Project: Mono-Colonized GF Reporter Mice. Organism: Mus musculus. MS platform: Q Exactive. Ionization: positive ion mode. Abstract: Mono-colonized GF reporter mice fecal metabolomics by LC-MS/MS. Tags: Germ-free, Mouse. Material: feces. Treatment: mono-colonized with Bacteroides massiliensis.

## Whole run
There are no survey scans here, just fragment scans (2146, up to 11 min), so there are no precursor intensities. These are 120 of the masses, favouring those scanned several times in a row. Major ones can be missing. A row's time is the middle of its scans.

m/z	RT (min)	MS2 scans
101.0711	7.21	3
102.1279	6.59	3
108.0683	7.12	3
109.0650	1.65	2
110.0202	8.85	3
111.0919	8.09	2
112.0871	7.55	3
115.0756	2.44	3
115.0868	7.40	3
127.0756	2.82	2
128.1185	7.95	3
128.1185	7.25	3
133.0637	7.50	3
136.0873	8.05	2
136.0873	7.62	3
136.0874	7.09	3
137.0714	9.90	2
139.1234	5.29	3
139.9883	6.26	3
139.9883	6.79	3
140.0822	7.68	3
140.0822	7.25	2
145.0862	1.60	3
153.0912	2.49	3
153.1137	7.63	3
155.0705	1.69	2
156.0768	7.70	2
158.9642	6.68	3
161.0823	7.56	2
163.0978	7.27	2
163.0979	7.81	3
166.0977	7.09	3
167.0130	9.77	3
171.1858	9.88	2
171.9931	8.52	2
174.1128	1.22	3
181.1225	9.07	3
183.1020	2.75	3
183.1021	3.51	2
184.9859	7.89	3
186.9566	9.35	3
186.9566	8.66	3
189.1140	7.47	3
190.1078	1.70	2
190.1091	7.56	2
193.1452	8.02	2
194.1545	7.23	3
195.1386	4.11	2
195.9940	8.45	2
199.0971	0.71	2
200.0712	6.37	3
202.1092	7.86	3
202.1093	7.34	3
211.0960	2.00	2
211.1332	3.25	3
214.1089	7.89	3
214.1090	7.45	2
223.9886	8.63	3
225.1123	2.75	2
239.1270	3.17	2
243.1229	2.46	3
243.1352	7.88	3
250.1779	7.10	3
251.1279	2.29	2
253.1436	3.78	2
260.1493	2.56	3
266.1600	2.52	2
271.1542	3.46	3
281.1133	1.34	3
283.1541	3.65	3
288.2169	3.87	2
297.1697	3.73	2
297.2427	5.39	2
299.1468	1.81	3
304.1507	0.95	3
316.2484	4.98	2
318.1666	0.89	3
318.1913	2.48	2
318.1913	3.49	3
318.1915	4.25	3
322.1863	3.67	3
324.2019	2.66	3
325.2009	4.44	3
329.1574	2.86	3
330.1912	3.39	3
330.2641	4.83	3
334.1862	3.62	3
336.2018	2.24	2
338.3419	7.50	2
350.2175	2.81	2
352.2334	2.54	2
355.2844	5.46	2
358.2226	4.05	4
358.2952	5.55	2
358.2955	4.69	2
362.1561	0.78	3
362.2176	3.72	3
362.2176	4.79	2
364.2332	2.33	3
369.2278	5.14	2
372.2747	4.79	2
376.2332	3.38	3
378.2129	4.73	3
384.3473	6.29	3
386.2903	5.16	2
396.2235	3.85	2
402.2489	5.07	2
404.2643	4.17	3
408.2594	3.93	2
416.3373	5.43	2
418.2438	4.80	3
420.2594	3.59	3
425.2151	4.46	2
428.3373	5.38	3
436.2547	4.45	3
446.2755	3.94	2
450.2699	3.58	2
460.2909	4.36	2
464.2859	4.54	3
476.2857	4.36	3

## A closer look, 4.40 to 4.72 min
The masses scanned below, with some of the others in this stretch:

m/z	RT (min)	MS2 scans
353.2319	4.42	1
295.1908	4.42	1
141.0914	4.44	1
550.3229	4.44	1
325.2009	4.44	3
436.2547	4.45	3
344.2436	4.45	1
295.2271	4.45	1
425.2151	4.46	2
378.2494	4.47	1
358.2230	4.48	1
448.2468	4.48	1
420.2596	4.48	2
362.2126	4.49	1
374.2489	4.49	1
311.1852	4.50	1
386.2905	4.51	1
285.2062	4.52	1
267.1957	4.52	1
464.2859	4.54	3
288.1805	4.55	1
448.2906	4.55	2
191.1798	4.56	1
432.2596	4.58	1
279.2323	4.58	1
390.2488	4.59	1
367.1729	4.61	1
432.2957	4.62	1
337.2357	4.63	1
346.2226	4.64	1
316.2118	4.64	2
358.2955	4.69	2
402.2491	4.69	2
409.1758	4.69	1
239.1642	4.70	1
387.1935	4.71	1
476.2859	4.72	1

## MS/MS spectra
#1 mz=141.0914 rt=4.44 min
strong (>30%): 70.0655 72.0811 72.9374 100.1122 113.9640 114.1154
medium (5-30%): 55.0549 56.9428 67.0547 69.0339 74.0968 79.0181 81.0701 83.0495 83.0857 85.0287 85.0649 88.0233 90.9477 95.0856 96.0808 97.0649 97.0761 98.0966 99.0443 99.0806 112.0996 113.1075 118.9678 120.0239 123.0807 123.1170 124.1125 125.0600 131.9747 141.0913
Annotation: Losses from the precursor: C2H2O to 99.0806, CH2O2 to 95.0856, C2H4O2 to 81.0701. Fragments with one fitting formula: 125.0600 C7H9O2+, 99.0443 C5H7O2+, 97.0761 C5H9N2+, 96.0808 C6H10N+, 95.0856 C7H11+, 85.0649 C5H9O+, 85.0287 C4H5O2+, 83.0857 C6H11+, 83.0495 C5H7O+, 81.0701 C6H9+, 72.0811 C4H10N+, 70.0655 C4H8N+, 69.0339 C4H5O+, 67.0547 C5H7+, 55.0549 C4H7+.

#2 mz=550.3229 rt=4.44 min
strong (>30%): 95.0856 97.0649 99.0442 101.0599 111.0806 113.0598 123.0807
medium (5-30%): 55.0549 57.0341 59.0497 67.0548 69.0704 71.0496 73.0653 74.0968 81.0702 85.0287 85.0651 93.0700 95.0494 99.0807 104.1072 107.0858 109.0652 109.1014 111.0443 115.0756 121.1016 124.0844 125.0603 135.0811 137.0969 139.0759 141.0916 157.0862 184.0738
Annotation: Candidate ion formulas, none certain: C26H48NO11+ 0.82. If C26H48NO11+: fragment formulas: 157.0862 C8H13O3+, 141.0916 C8H13O2+, 139.0759 C8H11O2+, 135.0811 C9H11O+, 125.0603 C7H9O2+, 115.0756 C6H11O2+, 113.0598 C6H9O2+, 111.0806 C7H11O+, 111.0443 C6H7O2+, 109.1014 C8H13+, 109.0652 C7H9O+, 107.0858 C8H11+, 101.0599 C5H9O2+, 99.0807 C6H11O+, 99.0442 C5H7O2+, 97.0649 C6H9O+, 95.0856 C7H11+, 95.0494 C6H7O+, 93.0700 C7H9+, 85.0651 C5H9O+, 85.0287 C4H5O2+, 81.0702 C6H9+, 73.0653 C4H9O+, 71.0496 C4H7O+, 69.0704 C5H9+, 67.0548 C5H7+, 59.0497 C3H7O+, 57.0341 C3H5O+, 55.0549 C4H7+.

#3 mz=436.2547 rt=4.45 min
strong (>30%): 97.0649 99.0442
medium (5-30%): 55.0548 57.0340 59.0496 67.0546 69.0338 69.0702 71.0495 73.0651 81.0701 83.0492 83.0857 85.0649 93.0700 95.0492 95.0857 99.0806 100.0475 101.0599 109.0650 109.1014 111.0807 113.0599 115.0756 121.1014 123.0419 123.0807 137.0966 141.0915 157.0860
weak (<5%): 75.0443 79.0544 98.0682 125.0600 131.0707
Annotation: Likely formula C20H34O9 ([M+NH4]+, ion C20H38NO9+). Confidence 0.84.
Fragment ions: 55.0548 = C4H7+ | 57.0340 = C3H5O+ | 59.0496 = C3H7O+ | 67.0546 = C5H7+ | 69.0338 = C4H5O+ | 69.0702 = C5H9+ | 71.0495 = C4H7O+ | 73.0651 = C4H9O+ | 75.0443 = C3H7O2+ | 79.0544 = C6H7+ | 81.0701 = C6H9+ | 83.0492 = C5H7O+ | 83.0857 = C6H11+ | 85.0649 = C5H9O+ | 93.0700 = C7H9+ | 95.0492 = C6H7O+ | 95.0857 = C7H11+ | 97.0649 = C6H9O+ | 99.0442 = C5H7O2+ | 99.0806 = C6H11O+ | 101.0599 = C5H9O2+ | 109.0650 = C7H9O+ | 109.1014 = C8H13+ | 111.0807 = C7H11O+ | 113.0599 = C6H9O2+ | 115.0756 = C6H11O2+ | 125.0600 = C7H9O2+ | 131.0707 = C6H11O3+ | 141.0915 = C8H13O2+ | 157.0860 = C8H13O3+

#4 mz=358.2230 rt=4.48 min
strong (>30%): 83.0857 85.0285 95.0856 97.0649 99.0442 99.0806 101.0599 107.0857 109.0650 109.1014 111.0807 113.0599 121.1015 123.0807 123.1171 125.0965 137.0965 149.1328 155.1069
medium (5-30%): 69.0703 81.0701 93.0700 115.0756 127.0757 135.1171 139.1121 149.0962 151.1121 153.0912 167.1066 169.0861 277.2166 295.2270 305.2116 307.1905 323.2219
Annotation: Likely formula C18H28O6 ([M+NH4]+, ion C18H32NO6+). Confidence 0.78.
Fragment ions: 69.0703 = C5H9+ | 81.0701 = C6H9+ | 83.0857 = C6H11+ | 85.0285 = C4H5O2+ | 93.0700 = C7H9+ | 95.0856 = C7H11+ | 97.0649 = C6H9O+ | 99.0442 = C5H7O2+ | 99.0806 = C6H11O+ | 101.0599 = C5H9O2+ | 107.0857 = C8H11+ | 109.0650 = C7H9O+ | 109.1014 = C8H13+ | 111.0807 = C7H11O+ | 113.0599 = C6H9O2+ | 115.0756 = C6H11O2+ | 123.1171 = C9H15+ | 125.0965 = C8H13O+ | 127.0757 = C7H11O2+ | 135.1171 = C10H15+ | 139.1121 = C9H15O+ | 149.0962 = C10H13O+ | 149.1328 = C11H17+ | 151.1121 = C10H15O+ | 153.0912 = C9H13O2+ | 155.1069 = C9H15O2+ | 167.1066 = C10H15O2+ (C8H17NO4 lost) | 169.0861 = C9H13O3+ (C9H19NO3 lost)

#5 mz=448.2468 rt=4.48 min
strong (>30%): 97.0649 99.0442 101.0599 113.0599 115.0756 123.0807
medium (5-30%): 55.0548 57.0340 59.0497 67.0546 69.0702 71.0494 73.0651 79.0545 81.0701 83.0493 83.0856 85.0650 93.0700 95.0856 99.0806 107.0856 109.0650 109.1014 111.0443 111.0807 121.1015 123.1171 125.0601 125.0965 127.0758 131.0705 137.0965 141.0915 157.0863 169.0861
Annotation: Fragments with one fitting formula: 157.0863 C8H13O3+, 141.0915 C8H13O2+, 131.0705 C6H11O3+, 127.0758 C7H11O2+, 125.0965 C8H13O+, 125.0601 C7H9O2+, 123.1171 C9H15+, 115.0756 C6H11O2+, 113.0599 C6H9O2+, 111.0807 C7H11O+, 111.0443 C6H7O2+, 109.1014 C8H13+, 109.0650 C7H9O+, 107.0856 C8H11+, 101.0599 C5H9O2+, 95.0856 C7H11+, 93.0700 C7H9+, 85.0650 C5H9O+, 83.0856 C6H11+, 83.0493 C5H7O+, 81.0701 C6H9+, 79.0545 C6H7+, 73.0651 C4H9O+, 71.0494 C4H7O+, 69.0702 C5H9+, 67.0546 C5H7+, 59.0497 C3H7O+, 57.0340 C3H5O+, 55.0548 C4H7+. Candidate ion formulas, none certain: C21H39NO7P+ 0.37.

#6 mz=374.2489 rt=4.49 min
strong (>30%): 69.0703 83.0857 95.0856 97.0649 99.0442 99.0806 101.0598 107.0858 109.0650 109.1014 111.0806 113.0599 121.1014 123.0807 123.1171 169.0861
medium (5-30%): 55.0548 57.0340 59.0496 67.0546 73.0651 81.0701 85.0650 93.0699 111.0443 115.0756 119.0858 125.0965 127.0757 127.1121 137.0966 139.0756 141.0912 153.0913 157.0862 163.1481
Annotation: Fragments with one fitting formula: 163.1481 C12H19+, 127.1121 C8H15O+, 127.0757 C7H11O2+, 125.0965 C8H13O+, 123.1171 C9H15+, 119.0858 C9H11+, 115.0756 C6H11O2+, 113.0599 C6H9O2+, 111.0806 C7H11O+, 111.0443 C6H7O2+, 109.1014 C8H13+, 109.0650 C7H9O+, 107.0858 C8H11+, 99.0806 C6H11O+, 95.0856 C7H11+, 93.0699 C7H9+, 85.0650 C5H9O+, 83.0857 C6H11+, 81.0701 C6H9+, 73.0651 C4H9O+, 69.0703 C5H9+, 67.0546 C5H7+, 59.0496 C3H7O+, 57.0340 C3H5O+, 55.0548 C4H7+. Candidate ion formulas, none certain: C18H36N3O3S+ 0.09.

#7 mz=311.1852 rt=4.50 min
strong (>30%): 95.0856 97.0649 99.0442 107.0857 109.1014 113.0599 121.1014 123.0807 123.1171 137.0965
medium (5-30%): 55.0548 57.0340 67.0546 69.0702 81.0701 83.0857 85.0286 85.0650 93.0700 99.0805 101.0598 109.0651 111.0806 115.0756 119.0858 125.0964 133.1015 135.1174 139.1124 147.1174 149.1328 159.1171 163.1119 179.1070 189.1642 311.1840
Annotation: Best ion formula, uncertain: C17H27O5+. A better scan would help confirm this. Confidence 0.87.
Fragment ions: 55.0548 = C4H7+ | 57.0340 = C3H5O+ | 67.0546 = C5H7+ | 69.0702 = C5H9+ | 81.0701 = C6H9+ | 83.0857 = C6H11+ | 85.0286 = C4H5O2+ | 85.0650 = C5H9O+ | 93.0700 = C7H9+ | 95.0856 = C7H11+ | 97.0649 = C6H9O+ | 99.0442 = C5H7O2+ | 99.0805 = C6H11O+ | 101.0598 = C5H9O2+ | 107.0857 = C8H11+ | 109.0651 = C7H9O+ | 109.1014 = C8H13+ | 111.0806 = C7H11O+ | 113.0599 = C6H9O2+ (C11H18O3 lost) | 115.0756 = C6H11O2+ (C11H16O3 lost) | 119.0858 = C9H11+ (C8H16O5 lost) | 123.1171 = C9H15+ (C8H12O5 lost) | 125.0964 = C8H13O+ (C9H14O4 lost) | 133.1015 = C10H13+ (C7H14O5 lost) | 135.1174 = C10H15+ (C7H12O5 lost) | 139.1124 = C9H15O+ (C8H12O4 lost) | 147.1174 = C11H15+ (C6H12O5 lost) | 149.1328 = C11H17+ (C6H10O5 lost) | 159.1171 = C12H15+ (C5H12O5 lost) | 163.1119 = C11H15O+ (C6H12O4 lost) | 179.1070 = C11H15O2+ (C6H12O3 lost) | 189.1642 = C14H21+ (C3H6O5 lost) | 311.1840 = C17H27O5+ precursor

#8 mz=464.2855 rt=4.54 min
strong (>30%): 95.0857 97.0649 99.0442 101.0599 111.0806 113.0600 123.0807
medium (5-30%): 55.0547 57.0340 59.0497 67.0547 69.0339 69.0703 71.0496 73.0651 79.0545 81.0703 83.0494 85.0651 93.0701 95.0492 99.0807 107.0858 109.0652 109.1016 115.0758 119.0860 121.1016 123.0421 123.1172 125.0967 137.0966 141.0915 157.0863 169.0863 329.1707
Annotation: Likely formula C22H38O9 ([M+NH4]+, ion C22H42NO9+). Confidence 0.76.
Fragment ions: 55.0547 = C4H7+ | 57.0340 = C3H5O+ | 59.0497 = C3H7O+ | 67.0547 = C5H7+ | 69.0339 = C4H5O+ | 69.0703 = C5H9+ | 71.0496 = C4H7O+ | 73.0651 = C4H9O+ | 79.0545 = C6H7+ | 81.0703 = C6H9+ | 83.0494 = C5H7O+ | 85.0651 = C5H9O+ | 93.0701 = C7H9+ | 95.0492 = C6H7O+ | 95.0857 = C7H11+ | 97.0649 = C6H9O+ | 99.0442 = C5H7O2+ | 99.0807 = C6H11O+ | 101.0599 = C5H9O2+ | 107.0858 = C8H11+ | 109.0652 = C7H9O+ | 109.1016 = C8H13+ | 111.0806 = C7H11O+ | 113.0600 = C6H9O2+ | 115.0758 = C6H11O2+ | 119.0860 = C9H11+ | 123.1172 = C9H15+ | 125.0967 = C8H13O+ | 141.0915 = C8H13O2+ | 157.0863 = C8H13O3+ | 169.0863 = C9H13O3+

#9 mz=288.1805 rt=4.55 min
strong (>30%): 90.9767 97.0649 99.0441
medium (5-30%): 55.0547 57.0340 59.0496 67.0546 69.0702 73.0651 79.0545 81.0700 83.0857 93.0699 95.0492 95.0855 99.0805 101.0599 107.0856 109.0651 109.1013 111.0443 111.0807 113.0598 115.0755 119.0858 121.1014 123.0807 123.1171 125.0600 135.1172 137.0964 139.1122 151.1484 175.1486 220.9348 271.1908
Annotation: Likely formula C14H22O5 ([M+NH4]+, ion C14H26NO5+). Confidence 0.77.
Fragment ions: 55.0547 = C4H7+ | 57.0340 = C3H5O+ | 59.0496 = C3H7O+ | 67.0546 = C5H7+ | 69.0702 = C5H9+ | 73.0651 = C4H9O+ | 79.0545 = C6H7+ | 81.0700 = C6H9+ | 83.0857 = C6H11+ | 93.0699 = C7H9+ (C7H17NO5 lost) | 95.0492 = C6H7O+ (C8H19NO4 lost) | 95.0855 = C7H11+ (C7H15NO5 lost) | 97.0649 = C6H9O+ (C8H17NO4 lost) | 99.0441 = C5H7O2+ (C9H19NO3 lost) | 99.0805 = C6H11O+ (C8H15NO4 lost) | 101.0599 = C5H9O2+ (C9H17NO3 lost) | 107.0856 = C8H11+ (C6H15NO5 lost) | 109.0651 = C7H9O+ (C7H17NO4 lost) | 109.1013 = C8H13+ (C6H13NO5 lost) | 111.0443 = C6H7O2+ (C8H19NO3 lost) | 111.0807 = C7H11O+ (C7H15NO4 lost) | 113.0598 = C6H9O2+ (C8H17NO3 lost) | 115.0755 = C6H11O2+ (C8H15NO3 lost) | 119.0858 = C9H11+ | 123.1171 = C9H15+ (C5H11NO5 lost) | 125.0600 = C7H9O2+ (C7H17NO3 lost) | 135.1172 = C10H15+ (C4H11NO5 lost) | 139.1122 = C9H15O+ (C5H11NO4 lost) | 151.1484 = C11H19+ (C3H7NO5 lost) | 175.1486 = C13H19+

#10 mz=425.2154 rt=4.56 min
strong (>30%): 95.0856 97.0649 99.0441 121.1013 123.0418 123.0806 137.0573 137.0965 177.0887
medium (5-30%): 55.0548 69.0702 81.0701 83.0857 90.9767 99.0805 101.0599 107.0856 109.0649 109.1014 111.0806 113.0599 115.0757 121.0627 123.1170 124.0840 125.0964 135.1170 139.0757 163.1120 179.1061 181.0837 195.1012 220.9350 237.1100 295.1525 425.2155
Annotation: Best ion formula, uncertain: C20H34NaO8+. Confidence 0.55.
Fragment ions: 55.0548 = C4H7+ | 69.0702 = C5H9+ | 81.0701 = C6H9+ | 83.0857 = C6H11+ | 95.0856 = C7H11+ | 97.0649 = C6H9O+ | 99.0441 = C5H7O2+ | 99.0805 = C6H11O+ | 101.0599 = C5H9O2+ | 107.0856 = C8H11+ | 109.0649 = C7H9O+ | 109.1014 = C8H13+ | 111.0806 = C7H11O+ | 113.0599 = C6H9O2+ | 115.0757 = C6H11O2+ | 121.0627 = C6H10NaO+ | 123.0418 = C5H8NaO2+ | 123.1170 = C9H15+ | 125.0964 = C8H13O+ | 135.1170 = C10H15+ | 137.0573 = C6H10NaO2+ | 139.0757 = C8H11O2+ | 163.1120 = C11H15O+ | 177.0887 = C9H14NaO2+ | 179.1061 = C11H15O2+ | 181.0837 = C8H14NaO3+ | 195.1012 = C11H15O3+ | 237.1100 = C11H18NaO4+ (C9H16O4 lost) | 295.1525 = C14H24NaO5+ (C6H10O3 lost) | 425.2155 = C20H34NaO8+ precursor

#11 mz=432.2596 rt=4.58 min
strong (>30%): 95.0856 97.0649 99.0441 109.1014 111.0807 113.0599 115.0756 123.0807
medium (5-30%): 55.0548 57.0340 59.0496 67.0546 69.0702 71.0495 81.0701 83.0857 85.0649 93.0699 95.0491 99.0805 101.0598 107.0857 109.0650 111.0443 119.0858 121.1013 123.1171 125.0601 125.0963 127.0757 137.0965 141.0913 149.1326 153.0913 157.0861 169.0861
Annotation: Likely formula C21H34O8 ([M+NH4]+, ion C21H38NO8+). Confidence 0.80.
Fragment ions: 55.0548 = C4H7+ | 57.0340 = C3H5O+ | 59.0496 = C3H7O+ | 67.0546 = C5H7+ | 69.0702 = C5H9+ | 71.0495 = C4H7O+ | 81.0701 = C6H9+ | 83.0857 = C6H11+ | 85.0649 = C5H9O+ | 93.0699 = C7H9+ | 95.0491 = C6H7O+ | 95.0856 = C7H11+ | 97.0649 = C6H9O+ | 99.0441 = C5H7O2+ | 99.0805 = C6H11O+ | 101.0598 = C5H9O2+ | 107.0857 = C8H11+ | 109.0650 = C7H9O+ | 109.1014 = C8H13+ | 111.0443 = C6H7O2+ | 111.0807 = C7H11O+ | 113.0599 = C6H9O2+ | 115.0756 = C6H11O2+ | 119.0858 = C9H11+ | 123.1171 = C9H15+ | 125.0601 = C7H9O2+ | 125.0963 = C8H13O+ | 127.0757 = C7H11O2+ | 141.0913 = C8H13O2+ | 149.1326 = C11H17+ | 153.0913 = C9H13O2+ | 157.0861 = C8H13O3+ | 169.0861 = C9H13O3+

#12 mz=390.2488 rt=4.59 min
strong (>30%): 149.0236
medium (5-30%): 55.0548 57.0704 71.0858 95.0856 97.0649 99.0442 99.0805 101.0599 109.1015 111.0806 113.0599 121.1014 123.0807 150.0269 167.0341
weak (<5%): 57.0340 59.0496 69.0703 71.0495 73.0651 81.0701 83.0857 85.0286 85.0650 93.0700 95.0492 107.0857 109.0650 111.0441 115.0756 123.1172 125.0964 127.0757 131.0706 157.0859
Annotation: Best ion formula, uncertain: C19H36NO7+. A better scan would help confirm this. Confidence 0.80.
Fragment ions: 55.0548 = C4H7+ | 57.0340 = C3H5O+ | 57.0704 = C4H9+ | 59.0496 = C3H7O+ | 69.0703 = C5H9+ | 71.0858 = C5H11+ | 85.0650 = C5H9O+ | 95.0856 = C7H11+ | 97.0649 = C6H9O+ | 99.0442 = C5H7O2+ | 99.0805 = C6H11O+ | 101.0599 = C5H9O2+ | 109.1015 = C8H13+ | 111.0806 = C7H11O+ | 113.0599 = C6H9O2+ | 115.0756 = C6H11O2+ | 123.1172 = C9H15+ | 149.0236 = C8H5O3+ | 167.0341 = C8H7O4+

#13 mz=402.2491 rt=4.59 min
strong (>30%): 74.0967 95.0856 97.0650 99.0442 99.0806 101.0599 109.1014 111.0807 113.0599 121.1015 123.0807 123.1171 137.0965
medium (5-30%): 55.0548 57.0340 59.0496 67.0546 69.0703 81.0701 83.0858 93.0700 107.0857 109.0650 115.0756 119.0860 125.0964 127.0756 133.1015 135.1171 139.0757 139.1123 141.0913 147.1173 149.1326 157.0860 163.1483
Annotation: Best ion formula, uncertain: C20H36NO7+. Confidence 0.80.
Fragment ions: 55.0548 = C4H7+ | 57.0340 = C3H5O+ | 59.0496 = C3H7O+ | 67.0546 = C5H7+ | 69.0703 = C5H9+ | 81.0701 = C6H9+ | 83.0858 = C6H11+ | 93.0700 = C7H9+ | 95.0856 = C7H11+ | 97.0650 = C6H9O+ | 99.0442 = C5H7O2+ | 99.0806 = C6H11O+ | 101.0599 = C5H9O2+ | 107.0857 = C8H11+ | 109.0650 = C7H9O+ | 109.1014 = C8H13+ | 111.0807 = C7H11O+ | 113.0599 = C6H9O2+ | 115.0756 = C6H11O2+ | 119.0860 = C9H11+ | 123.1171 = C9H15+ | 125.0964 = C8H13O+ | 127.0756 = C7H11O2+ | 133.1015 = C10H13+ | 135.1171 = C10H15+ | 139.0757 = C8H11O2+ | 139.1123 = C9H15O+ | 141.0913 = C8H13O2+ | 147.1173 = C11H15+ | 149.1326 = C11H17+ | 157.0860 = C8H13O3+ | 163.1483 = C12H19+

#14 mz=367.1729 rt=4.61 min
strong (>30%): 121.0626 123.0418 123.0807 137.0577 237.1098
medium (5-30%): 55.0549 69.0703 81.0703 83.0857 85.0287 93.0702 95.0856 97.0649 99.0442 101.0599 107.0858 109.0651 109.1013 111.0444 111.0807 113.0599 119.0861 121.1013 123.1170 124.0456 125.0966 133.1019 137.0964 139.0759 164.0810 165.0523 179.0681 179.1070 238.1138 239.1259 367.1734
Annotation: Likely formula C17H28O7 ([M+Na]+, ion C17H28NaO7+). Confidence 0.75.
Fragment ions: 55.0549 = C4H7+ | 69.0703 = C5H9+ | 81.0703 = C6H9+ | 83.0857 = C6H11+ | 85.0287 = C4H5O2+ | 93.0702 = C7H9+ | 95.0856 = C7H11+ | 97.0649 = C6H9O+ | 99.0442 = C5H7O2+ | 101.0599 = C5H9O2+ | 107.0858 = C8H11+ | 109.0651 = C7H9O+ | 109.1013 = C8H13+ | 111.0444 = C6H7O2+ | 111.0807 = C7H11O+ | 113.0599 = C6H9O2+ | 119.0861 = C9H11+ | 121.0626 = C6H10NaO+ | 123.0418 = C5H8NaO2+ | 123.1170 = C9H15+ | 125.0966 = C8H13O+ | 133.1019 = C10H13+ | 137.0577 = C6H10NaO2+ | 139.0759 = C8H11O2+ | 165.0523 = C7H10NaO3+ | 179.0681 = C8H12NaO3+ (C9H16O4 lost) | 179.1070 = C11H15O2+ (C6H13NaO5 lost) | 237.1098 = C11H18NaO4+ (C6H10O3 lost) | 239.1259 = C11H20NaO4+ (C6H8O3 lost) | 367.1734 = C17H28NaO7+ precursor

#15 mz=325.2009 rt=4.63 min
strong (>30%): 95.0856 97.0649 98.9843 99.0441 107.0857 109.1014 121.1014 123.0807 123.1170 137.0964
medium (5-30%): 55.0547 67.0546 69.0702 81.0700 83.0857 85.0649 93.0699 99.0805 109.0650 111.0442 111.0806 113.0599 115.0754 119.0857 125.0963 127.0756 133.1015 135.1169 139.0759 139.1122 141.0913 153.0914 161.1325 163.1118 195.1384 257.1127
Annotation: Best ion formula, uncertain: C18H29O5+. Confidence 0.76.
Fragment ions: 55.0547 = C4H7+ | 67.0546 = C5H7+ | 69.0702 = C5H9+ | 81.0700 = C6H9+ | 83.0857 = C6H11+ | 85.0649 = C5H9O+ | 93.0699 = C7H9+ | 95.0856 = C7H11+ | 97.0649 = C6H9O+ | 99.0441 = C5H7O2+ | 99.0805 = C6H11O+ | 107.0857 = C8H11+ | 109.0650 = C7H9O+ | 109.1014 = C8H13+ | 111.0442 = C6H7O2+ | 111.0806 = C7H11O+ | 113.0599 = C6H9O2+ | 115.0754 = C6H11O2+ | 119.0857 = C9H11+ | 123.1170 = C9H15+ | 125.0963 = C8H13O+ | 127.0756 = C7H11O2+ (C11H18O3 lost) | 133.1015 = C10H13+ (C8H16O5 lost) | 135.1169 = C10H15+ (C8H14O5 lost) | 139.0759 = C8H11O2+ (C10H18O3 lost) | 139.1122 = C9H15O+ (C9H14O4 lost) | 141.0913 = C8H13O2+ (C10H16O3 lost) | 153.0914 = C9H13O2+ (C9H16O3 lost) | 161.1325 = C12H17+ (C6H12O5 lost) | 163.1118 = C11H15O+ (C7H14O4 lost) | 195.1384 = C12H19O2+ (C6H10O3 lost)

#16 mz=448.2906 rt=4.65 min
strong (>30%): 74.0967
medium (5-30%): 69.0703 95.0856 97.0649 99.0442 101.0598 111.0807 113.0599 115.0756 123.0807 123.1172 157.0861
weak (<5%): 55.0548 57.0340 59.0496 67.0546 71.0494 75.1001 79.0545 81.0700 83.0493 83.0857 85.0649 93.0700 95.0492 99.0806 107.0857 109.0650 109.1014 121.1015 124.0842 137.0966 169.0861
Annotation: Best ion formula, uncertain: C22H42NO8+. Confidence 0.59.
Fragment ions: 55.0548 = C4H7+ | 57.0340 = C3H5O+ | 59.0496 = C3H7O+ | 69.0703 = C5H9+ | 71.0494 = C4H7O+ | 81.0700 = C6H9+ | 83.0857 = C6H11+ | 95.0856 = C7H11+ | 97.0649 = C6H9O+ | 99.0442 = C5H7O2+ | 99.0806 = C6H11O+ | 101.0598 = C5H9O2+ | 109.1014 = C8H13+ | 111.0807 = C7H11O+ | 113.0599 = C6H9O2+ | 115.0756 = C6H11O2+ | 123.1172 = C9H15+ | 157.0861 = C8H13O3+

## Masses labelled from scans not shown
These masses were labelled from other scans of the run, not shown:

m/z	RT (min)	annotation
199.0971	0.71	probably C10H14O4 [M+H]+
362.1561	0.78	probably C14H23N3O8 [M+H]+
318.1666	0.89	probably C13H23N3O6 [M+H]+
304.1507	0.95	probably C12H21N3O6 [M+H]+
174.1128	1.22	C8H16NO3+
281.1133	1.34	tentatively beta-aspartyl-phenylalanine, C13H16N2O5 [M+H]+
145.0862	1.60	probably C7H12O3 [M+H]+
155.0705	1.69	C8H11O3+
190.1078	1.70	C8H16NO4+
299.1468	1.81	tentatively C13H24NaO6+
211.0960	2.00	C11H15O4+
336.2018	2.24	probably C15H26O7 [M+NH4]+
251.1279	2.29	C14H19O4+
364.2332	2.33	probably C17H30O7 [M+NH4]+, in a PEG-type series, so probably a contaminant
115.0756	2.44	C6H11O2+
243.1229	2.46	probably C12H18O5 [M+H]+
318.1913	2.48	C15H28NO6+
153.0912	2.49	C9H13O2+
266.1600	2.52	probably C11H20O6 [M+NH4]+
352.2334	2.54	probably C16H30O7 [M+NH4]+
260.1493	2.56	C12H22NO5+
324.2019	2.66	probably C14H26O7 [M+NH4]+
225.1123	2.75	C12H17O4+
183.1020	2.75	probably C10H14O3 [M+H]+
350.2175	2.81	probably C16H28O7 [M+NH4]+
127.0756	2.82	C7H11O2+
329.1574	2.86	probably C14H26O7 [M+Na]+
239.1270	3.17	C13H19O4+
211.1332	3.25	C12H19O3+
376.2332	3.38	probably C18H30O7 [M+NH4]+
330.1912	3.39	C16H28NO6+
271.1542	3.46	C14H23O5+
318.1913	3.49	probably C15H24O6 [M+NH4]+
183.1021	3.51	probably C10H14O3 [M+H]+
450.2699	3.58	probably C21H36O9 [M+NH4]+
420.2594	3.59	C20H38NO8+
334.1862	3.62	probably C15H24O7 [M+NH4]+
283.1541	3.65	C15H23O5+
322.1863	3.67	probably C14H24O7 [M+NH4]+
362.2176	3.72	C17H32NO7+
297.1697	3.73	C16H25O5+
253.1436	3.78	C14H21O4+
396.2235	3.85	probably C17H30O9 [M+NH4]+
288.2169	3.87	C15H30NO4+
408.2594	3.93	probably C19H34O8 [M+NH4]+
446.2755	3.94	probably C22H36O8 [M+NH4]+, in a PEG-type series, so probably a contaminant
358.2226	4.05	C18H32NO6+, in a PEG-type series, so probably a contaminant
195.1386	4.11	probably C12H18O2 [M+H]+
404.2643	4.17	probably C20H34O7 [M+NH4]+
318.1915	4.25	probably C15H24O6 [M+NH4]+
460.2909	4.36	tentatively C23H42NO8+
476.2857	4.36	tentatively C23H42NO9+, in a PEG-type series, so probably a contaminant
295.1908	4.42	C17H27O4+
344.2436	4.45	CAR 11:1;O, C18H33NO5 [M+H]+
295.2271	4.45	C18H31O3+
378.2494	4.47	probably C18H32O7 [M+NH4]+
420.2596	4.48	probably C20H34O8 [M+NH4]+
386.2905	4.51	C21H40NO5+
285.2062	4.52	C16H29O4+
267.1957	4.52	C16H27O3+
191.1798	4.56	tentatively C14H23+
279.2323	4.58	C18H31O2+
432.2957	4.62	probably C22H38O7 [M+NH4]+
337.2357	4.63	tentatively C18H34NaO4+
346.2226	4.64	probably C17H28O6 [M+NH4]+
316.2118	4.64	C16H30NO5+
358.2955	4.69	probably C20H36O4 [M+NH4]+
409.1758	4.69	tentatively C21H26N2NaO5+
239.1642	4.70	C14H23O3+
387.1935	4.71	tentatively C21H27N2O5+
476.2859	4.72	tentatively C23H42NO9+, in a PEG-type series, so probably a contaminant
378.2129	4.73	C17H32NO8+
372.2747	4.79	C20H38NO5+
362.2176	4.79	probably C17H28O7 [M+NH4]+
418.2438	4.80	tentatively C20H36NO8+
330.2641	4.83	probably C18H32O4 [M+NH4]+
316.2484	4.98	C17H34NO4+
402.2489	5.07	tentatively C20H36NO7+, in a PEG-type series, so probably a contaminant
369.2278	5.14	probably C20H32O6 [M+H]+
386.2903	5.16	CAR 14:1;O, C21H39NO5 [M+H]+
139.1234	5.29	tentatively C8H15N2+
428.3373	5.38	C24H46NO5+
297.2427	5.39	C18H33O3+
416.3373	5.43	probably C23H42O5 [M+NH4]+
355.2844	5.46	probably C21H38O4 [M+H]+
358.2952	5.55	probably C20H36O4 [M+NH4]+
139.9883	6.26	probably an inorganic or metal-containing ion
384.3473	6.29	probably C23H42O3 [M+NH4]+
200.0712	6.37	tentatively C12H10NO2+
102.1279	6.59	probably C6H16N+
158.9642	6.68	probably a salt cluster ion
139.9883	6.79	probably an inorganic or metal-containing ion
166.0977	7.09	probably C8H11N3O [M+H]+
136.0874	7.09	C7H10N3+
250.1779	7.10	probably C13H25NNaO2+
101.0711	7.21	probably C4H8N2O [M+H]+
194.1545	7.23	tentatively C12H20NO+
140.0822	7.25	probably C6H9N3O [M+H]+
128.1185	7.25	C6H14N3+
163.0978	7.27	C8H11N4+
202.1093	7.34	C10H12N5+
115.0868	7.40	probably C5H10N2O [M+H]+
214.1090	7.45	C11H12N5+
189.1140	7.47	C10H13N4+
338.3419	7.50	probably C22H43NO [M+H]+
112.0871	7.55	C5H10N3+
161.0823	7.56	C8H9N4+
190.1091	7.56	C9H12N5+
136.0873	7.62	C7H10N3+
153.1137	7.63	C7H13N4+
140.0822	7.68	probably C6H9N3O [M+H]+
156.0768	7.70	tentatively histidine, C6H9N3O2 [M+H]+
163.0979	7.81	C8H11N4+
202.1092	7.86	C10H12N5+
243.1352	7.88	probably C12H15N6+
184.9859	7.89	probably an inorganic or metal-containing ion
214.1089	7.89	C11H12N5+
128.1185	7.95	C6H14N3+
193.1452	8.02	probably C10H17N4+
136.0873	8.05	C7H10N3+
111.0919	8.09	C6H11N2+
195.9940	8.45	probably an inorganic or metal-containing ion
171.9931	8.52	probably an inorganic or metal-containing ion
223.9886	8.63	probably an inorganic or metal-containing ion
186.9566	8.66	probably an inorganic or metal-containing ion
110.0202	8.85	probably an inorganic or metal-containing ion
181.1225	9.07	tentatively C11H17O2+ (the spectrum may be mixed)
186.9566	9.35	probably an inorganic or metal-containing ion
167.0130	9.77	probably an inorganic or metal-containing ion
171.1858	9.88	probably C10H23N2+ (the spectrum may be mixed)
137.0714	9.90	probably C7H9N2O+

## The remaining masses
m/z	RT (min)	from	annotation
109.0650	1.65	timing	probably [M+H-2H2O]+ of the molecule that gives 145.0862 (C7H12O3)
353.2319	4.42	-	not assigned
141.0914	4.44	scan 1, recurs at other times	not assigned (perhaps background, or a peak's tail)
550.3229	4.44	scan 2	not assigned
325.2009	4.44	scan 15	tentatively C18H29O5+
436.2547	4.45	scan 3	probably C20H34O9 [M+NH4]+
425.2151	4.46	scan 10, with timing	probably [M+Na]+ of the molecule that gives 420.2596 (C20H34O8)
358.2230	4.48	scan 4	probably C18H28O6 [M+NH4]+, in a PEG-type series, so probably a contaminant
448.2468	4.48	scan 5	not assigned
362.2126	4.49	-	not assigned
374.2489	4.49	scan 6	not assigned
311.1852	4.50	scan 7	tentatively C17H27O5+
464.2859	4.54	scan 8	probably C22H38O9 [M+NH4]+
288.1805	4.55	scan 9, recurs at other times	probably C14H22O5 [M+NH4]+ (perhaps background, or a peak's tail)
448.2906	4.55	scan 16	tentatively C22H42NO8+
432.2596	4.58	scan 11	probably C21H34O8 [M+NH4]+, in a PEG-type series, so probably a contaminant
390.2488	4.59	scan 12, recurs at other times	tentatively C19H36NO7+ (perhaps background, or a peak's tail)
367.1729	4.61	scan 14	probably C17H28O7 [M+Na]+
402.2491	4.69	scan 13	tentatively C20H36NO7+, in a PEG-type series, so probably a contaminant
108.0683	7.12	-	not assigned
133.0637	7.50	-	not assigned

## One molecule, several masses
- At 1.60 min, 2 masses probably come from one molecule, C7H12O3: 145.0862 [M+H]+ and 109.0650 [M+H-2H2O]+.
- At 4.48 min, 2 masses probably come from one molecule, C20H34O8: 420.2596 [M+NH4]+ and 425.2151 [M+Na]+.